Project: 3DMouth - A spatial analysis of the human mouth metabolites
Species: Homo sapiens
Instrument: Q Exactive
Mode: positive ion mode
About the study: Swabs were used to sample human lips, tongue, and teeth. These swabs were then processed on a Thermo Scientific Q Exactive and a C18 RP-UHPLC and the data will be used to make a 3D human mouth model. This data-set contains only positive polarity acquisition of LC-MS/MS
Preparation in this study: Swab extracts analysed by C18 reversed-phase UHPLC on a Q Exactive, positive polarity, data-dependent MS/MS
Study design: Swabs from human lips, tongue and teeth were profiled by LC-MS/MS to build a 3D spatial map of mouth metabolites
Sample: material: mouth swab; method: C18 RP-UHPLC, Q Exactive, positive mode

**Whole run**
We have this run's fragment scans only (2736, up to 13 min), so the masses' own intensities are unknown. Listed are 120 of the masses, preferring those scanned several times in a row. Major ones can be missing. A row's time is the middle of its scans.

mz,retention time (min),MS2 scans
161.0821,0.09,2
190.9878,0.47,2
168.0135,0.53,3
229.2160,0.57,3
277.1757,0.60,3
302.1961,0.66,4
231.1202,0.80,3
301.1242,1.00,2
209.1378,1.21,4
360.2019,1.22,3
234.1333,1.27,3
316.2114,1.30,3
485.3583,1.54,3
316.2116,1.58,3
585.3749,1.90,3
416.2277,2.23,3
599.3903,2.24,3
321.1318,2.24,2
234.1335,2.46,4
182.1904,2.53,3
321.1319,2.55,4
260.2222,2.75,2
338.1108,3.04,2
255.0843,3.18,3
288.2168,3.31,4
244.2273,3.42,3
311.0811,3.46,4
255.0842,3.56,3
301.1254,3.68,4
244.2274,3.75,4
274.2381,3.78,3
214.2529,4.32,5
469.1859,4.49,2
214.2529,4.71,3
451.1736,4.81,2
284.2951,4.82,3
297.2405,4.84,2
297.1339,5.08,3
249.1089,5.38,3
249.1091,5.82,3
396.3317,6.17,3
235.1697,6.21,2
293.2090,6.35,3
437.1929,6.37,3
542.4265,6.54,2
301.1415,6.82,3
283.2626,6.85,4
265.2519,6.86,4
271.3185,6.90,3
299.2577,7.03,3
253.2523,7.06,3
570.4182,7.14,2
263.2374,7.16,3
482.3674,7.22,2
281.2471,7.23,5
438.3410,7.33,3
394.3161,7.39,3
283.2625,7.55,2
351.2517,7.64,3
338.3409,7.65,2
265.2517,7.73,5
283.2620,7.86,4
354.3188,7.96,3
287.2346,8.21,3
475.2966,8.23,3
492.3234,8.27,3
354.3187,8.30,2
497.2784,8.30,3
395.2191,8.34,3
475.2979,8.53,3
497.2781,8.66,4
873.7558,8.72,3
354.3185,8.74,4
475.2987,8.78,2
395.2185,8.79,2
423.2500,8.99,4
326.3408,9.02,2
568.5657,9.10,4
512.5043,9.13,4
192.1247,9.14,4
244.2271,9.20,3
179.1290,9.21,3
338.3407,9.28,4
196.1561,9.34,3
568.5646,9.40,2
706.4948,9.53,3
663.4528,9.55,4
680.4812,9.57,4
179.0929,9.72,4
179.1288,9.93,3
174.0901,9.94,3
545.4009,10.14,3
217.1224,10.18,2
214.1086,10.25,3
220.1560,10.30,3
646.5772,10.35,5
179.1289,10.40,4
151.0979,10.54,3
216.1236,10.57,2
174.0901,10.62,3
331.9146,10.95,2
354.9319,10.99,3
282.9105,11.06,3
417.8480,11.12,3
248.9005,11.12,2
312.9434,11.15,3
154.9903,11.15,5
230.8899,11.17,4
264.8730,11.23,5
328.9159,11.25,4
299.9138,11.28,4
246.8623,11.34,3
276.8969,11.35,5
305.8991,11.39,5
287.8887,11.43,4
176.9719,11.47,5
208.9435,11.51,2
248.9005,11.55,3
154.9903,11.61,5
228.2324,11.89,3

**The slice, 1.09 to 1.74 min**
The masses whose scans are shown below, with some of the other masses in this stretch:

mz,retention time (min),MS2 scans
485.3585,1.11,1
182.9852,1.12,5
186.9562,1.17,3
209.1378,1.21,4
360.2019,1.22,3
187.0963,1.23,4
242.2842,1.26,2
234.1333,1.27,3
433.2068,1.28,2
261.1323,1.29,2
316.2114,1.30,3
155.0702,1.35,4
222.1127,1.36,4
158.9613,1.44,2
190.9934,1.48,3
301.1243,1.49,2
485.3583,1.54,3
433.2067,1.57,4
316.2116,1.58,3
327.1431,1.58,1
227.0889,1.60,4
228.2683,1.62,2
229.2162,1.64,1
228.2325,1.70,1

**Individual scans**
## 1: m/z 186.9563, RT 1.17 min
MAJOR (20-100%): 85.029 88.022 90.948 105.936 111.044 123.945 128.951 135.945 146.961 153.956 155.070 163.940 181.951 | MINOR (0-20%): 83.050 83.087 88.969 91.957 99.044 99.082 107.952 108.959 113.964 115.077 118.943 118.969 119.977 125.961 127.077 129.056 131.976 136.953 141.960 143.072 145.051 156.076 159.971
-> Reads as inorganic or metal-containing ion.

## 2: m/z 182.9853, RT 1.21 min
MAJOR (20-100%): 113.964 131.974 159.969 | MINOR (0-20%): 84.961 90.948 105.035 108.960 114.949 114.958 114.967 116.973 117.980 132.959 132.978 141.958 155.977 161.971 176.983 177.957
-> Reads as inorganic or metal-containing ion.

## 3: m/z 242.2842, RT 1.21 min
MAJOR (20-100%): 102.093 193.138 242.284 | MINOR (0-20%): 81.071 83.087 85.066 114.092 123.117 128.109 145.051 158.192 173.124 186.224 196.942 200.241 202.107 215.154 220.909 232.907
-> Low-mass fragments fit 158.192 C10H24N+.

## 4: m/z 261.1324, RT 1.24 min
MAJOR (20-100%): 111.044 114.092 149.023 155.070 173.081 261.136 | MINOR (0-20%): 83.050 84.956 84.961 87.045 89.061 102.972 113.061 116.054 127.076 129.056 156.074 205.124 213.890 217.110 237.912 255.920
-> Probably not a sample metabolite as such: magnesium adduct ion, MgC12H19N3O2+.

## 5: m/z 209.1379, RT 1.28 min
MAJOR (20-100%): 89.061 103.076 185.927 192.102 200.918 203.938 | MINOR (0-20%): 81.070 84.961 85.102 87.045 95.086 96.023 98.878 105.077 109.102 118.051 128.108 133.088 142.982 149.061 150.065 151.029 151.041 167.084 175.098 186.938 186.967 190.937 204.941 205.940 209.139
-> Ion formula C9H21O5+; adduct and structure open. Much of the strong signal is not assigned to this ion.

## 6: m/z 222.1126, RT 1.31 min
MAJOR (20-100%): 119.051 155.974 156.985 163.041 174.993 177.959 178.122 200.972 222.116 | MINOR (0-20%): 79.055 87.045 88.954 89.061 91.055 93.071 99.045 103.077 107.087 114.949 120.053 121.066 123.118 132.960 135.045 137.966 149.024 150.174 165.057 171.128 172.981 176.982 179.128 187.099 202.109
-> Mass differences fit CO2 to 178.122, C3H9N to 163.041. Low-mass fragments fit 123.118 C9H15+, 89.061 C4H9O2+, 87.045 C4H7O2+.

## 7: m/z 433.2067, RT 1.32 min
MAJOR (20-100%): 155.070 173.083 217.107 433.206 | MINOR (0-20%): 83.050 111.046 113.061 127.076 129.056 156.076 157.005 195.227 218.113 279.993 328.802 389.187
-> [M+H]+ of C20H32O10; best candidate, uncertain: 1,4,7,14,17,20-hexaoxacyclohexacosane-8,13,21,26-tetrone, O=C1CCCCC(=O)OCCOCCOC(=O)CCCCC(=O)OCCOCCO1.
Ranked candidates for C20H32O10 [M+H]+: 1,4,7,14,17,20-hexaoxacyclohexacosane-8,13,21,26-tetrone, O=C1CCCCC(=O)OCCOCCOC(=O)CCCCC(=O)OCCOCCO1 (66%) | none of these (34%)
Peak assignments: m/z 433.206 C20H33O10+ (precursor) | m/z 217.107 C10H17O5+ | m/z 173.083 C8H13O4+ | m/z 155.070 C8H11O3+ | m/z 111.046 C6H7O2+ | m/z 83.050 C5H7O+

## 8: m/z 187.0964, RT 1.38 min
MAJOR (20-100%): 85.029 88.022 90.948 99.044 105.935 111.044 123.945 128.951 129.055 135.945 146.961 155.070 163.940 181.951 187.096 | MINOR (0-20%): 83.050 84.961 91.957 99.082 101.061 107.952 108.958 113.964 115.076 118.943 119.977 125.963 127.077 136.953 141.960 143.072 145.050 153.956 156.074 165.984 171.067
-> Best ion formula, uncertain: C9H15O4+. Much of the strong signal is not assigned to this ion.

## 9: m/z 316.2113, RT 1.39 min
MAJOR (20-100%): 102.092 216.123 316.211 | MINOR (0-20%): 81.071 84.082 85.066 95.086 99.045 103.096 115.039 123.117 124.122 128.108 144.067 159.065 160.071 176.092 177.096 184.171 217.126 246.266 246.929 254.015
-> [M+H]+ of C16H29NO5; best candidate, uncertain: COC(=O)CCC(=O)OCCN1C(C)(C)CC(O)CC1(C)C.
Ranked candidates for C16H29NO5 [M+H]+: COC(=O)CCC(=O)OCCN1C(C)(C)CC(O)CC1(C)C (64%) | C=C(CC(=O)OC)OOCCN1C(C)(C)CC(O)CC1(C)C (6%) | COC(=O)CCC(=O)OCCN1C(C)(C)CCC(O)C1(C)C (3%) | none of these (27%)
Peak assignments: m/z 316.211 C16H30NO5+ (precursor) | m/z 216.123 C10H18NO4+ | m/z 176.092 C7H14NO4+ | m/z 159.065 C7H11O4+ | m/z 123.117 C9H15+ | m/z 115.039 C5H7O3+ | m/z 102.092 C5H12NO+ | m/z 99.045 C5H7O2+ | m/z 85.066 C5H9O+ | m/z 84.082 C5H10N+ | m/z 81.071 C6H9+

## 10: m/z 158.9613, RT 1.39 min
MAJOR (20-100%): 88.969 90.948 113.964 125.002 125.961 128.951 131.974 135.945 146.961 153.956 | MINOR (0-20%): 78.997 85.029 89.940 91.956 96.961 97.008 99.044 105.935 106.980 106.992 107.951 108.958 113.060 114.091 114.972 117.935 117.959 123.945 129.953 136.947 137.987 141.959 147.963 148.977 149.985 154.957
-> Reads as salt cluster ion.

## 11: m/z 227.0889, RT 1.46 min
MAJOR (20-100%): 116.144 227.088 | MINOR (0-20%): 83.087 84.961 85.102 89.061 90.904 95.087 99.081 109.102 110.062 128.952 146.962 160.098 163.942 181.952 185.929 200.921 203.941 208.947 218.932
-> Reads as inorganic or metal-containing ion. A better scan would help confirm this.

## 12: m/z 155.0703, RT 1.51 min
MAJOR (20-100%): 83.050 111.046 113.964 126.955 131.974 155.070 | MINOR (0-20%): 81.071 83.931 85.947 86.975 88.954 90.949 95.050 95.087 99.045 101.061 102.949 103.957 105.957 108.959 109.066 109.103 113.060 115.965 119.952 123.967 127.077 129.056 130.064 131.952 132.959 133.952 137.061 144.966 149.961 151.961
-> Best ion formula, uncertain: C8H11O3+. A better scan would help confirm this. Much of the strong signal is not assigned to this ion.

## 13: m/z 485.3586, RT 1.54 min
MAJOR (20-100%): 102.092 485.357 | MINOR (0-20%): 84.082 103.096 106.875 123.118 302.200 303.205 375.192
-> Likely CC1(C)CC(OC(=O)CCC(=O)OC2CC(C)(C)N(CCO)C(C)(C)C2)CC(C)(C)N1CCO (C26H48N2O6, [M+H]+).
Ranked candidates for C26H48N2O6 [M+H]+: CC1(C)CC(OC(=O)CCC(=O)OC2CC(C)(C)N(CCO)C(C)(C)C2)CC(C)(C)N1CCO (72%) | CCON1C(C)(C)CC(OC(=O)CCC(=O)OC2CC(C)(C)N(OCC)C(C)(C)C2)CC1(C)C (4%) | none of these (24%)
Peak assignments: m/z 485.357 C26H49N2O6+ (precursor) | m/z 302.200 C15H28NO5+ (*OC(=O)CCC(=O)OC1CC(C)(C)N(CCO)C(C)(C)C1) | m/z 123.118 C9H15+ | m/z 102.092 C5H12NO+

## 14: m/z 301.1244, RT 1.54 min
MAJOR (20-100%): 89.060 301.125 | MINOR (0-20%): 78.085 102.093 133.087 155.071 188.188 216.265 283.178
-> C13H18N4NaO3+; most likely C13H18N4O3 as [M+Na]+. No structure assigned. This ion alone may not settle the call.
Peak assignments: m/z 301.125 C13H18N4NaO3+ (precursor) | m/z 155.071 C8H11O3+ | m/z 102.093 C5H12NO+

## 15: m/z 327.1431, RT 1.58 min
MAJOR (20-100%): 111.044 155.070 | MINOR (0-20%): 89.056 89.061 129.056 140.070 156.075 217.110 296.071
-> Best ion formula, uncertain: C16H23O7+.
Peak assignments: m/z 217.110 C10H17O5+ | m/z 155.070 C8H11O3+ | m/z 111.044 C6H7O2+ | m/z 89.061 C4H9O2+

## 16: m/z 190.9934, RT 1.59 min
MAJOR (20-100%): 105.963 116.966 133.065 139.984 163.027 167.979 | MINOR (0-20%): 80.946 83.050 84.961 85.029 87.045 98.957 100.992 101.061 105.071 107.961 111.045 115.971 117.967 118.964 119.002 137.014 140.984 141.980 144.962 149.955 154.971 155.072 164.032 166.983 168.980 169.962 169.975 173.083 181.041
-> Reads as inorganic or metal-containing ion.

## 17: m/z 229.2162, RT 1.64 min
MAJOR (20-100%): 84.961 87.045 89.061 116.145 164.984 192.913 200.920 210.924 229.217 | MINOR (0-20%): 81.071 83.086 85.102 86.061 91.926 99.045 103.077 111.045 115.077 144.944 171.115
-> C14H29O2+; most likely C14H28O2 as [M+H]+. No structure assigned.

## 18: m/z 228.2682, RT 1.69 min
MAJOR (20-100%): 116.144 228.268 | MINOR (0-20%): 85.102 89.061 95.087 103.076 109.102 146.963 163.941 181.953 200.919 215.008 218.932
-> Best ion formula, uncertain: C15H34N+.

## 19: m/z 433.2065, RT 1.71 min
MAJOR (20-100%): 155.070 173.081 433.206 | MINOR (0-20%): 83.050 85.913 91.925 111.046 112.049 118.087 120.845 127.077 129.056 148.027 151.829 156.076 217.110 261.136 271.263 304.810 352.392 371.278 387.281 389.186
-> [M+H]+ of C20H32O10; best candidate, uncertain: 1,4,7,14,17,20-hexaoxacyclohexacosane-8,13,21,26-tetrone, O=C1CCCCC(=O)OCCOCCOC(=O)CCCCC(=O)OCCOCCO1. Likely class: Carboxylic acids and derivatives.
Ranked candidates for C20H32O10 [M+H]+: 1,4,7,14,17,20-hexaoxacyclohexacosane-8,13,21,26-tetrone, O=C1CCCCC(=O)OCCOCCOC(=O)CCCCC(=O)OCCOCCO1 (65%) | none of these (35%)
Peak assignments: m/z 433.206 C20H33O10+ (precursor) | m/z 173.081 C8H13O4+ | m/z 155.070 C8H11O3+ | m/z 111.046 C6H7O2+

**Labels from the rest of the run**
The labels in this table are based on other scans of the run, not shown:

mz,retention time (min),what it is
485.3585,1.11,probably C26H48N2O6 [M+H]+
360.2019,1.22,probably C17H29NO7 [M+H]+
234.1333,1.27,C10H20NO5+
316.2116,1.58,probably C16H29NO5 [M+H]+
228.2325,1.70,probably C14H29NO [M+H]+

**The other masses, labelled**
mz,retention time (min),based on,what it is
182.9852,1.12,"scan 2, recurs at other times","probably an inorganic or metal-containing ion (perhaps background, or a peak's tail)"
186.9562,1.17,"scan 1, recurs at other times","probably an inorganic or metal-containing ion (perhaps background, or a peak's tail)"
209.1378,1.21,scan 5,probably C9H21O5+ (the spectrum may be mixed)
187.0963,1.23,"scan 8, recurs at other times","tentatively C9H15O4+ (the spectrum may be mixed) (perhaps background, or a peak's tail)"
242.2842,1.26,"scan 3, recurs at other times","unlabelled (perhaps background, or a peak's tail)"
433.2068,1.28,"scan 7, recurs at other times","tentatively 1,4,7,14,17,20-hexaoxacyclohexacosane-8,13,21,26-tetrone, C20H32O10 [M+H]+, usually a lab contaminant (perhaps background, or a peak's tail)"
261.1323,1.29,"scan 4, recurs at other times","probably a magnesium adduct ion (perhaps background, or a peak's tail)"
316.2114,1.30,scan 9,"tentatively COC(=O)CCC(=O)OCCN1C(C)(C)CC(O)CC1(C)C, C16H29NO5 [M+H]+, usually a lab contaminant"
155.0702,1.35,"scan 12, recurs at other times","tentatively C8H11O3+ (the spectrum may be mixed) (perhaps background, or a peak's tail)"
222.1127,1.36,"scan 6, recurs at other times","unlabelled (perhaps background, or a peak's tail)"
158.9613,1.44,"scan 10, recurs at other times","probably a salt cluster ion (perhaps background, or a peak's tail)"
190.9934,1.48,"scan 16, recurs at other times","probably an inorganic or metal-containing ion (perhaps background, or a peak's tail)"
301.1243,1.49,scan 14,probably C13H18N4O3 [M+Na]+
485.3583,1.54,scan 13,"likely CC1(C)CC(OC(=O)CCC(=O)OC2CC(C)(C)N(CCO)C(C)(C)C2)CC(C)(C)N1CCO, C26H48N2O6 [M+H]+, usually a lab contaminant"
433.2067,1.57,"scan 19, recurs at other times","tentatively 1,4,7,14,17,20-hexaoxacyclohexacosane-8,13,21,26-tetrone, C20H32O10 [M+H]+, usually a lab contaminant (perhaps background, or a peak's tail)"
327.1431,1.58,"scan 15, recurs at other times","tentatively C16H23O7+ (perhaps background, or a peak's tail)"
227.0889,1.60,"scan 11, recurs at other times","probably an inorganic or metal-containing ion (perhaps background, or a peak's tail)"
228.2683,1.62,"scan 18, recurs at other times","tentatively C15H34N+ (perhaps background, or a peak's tail)"
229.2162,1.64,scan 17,probably C14H28O2 [M+H]+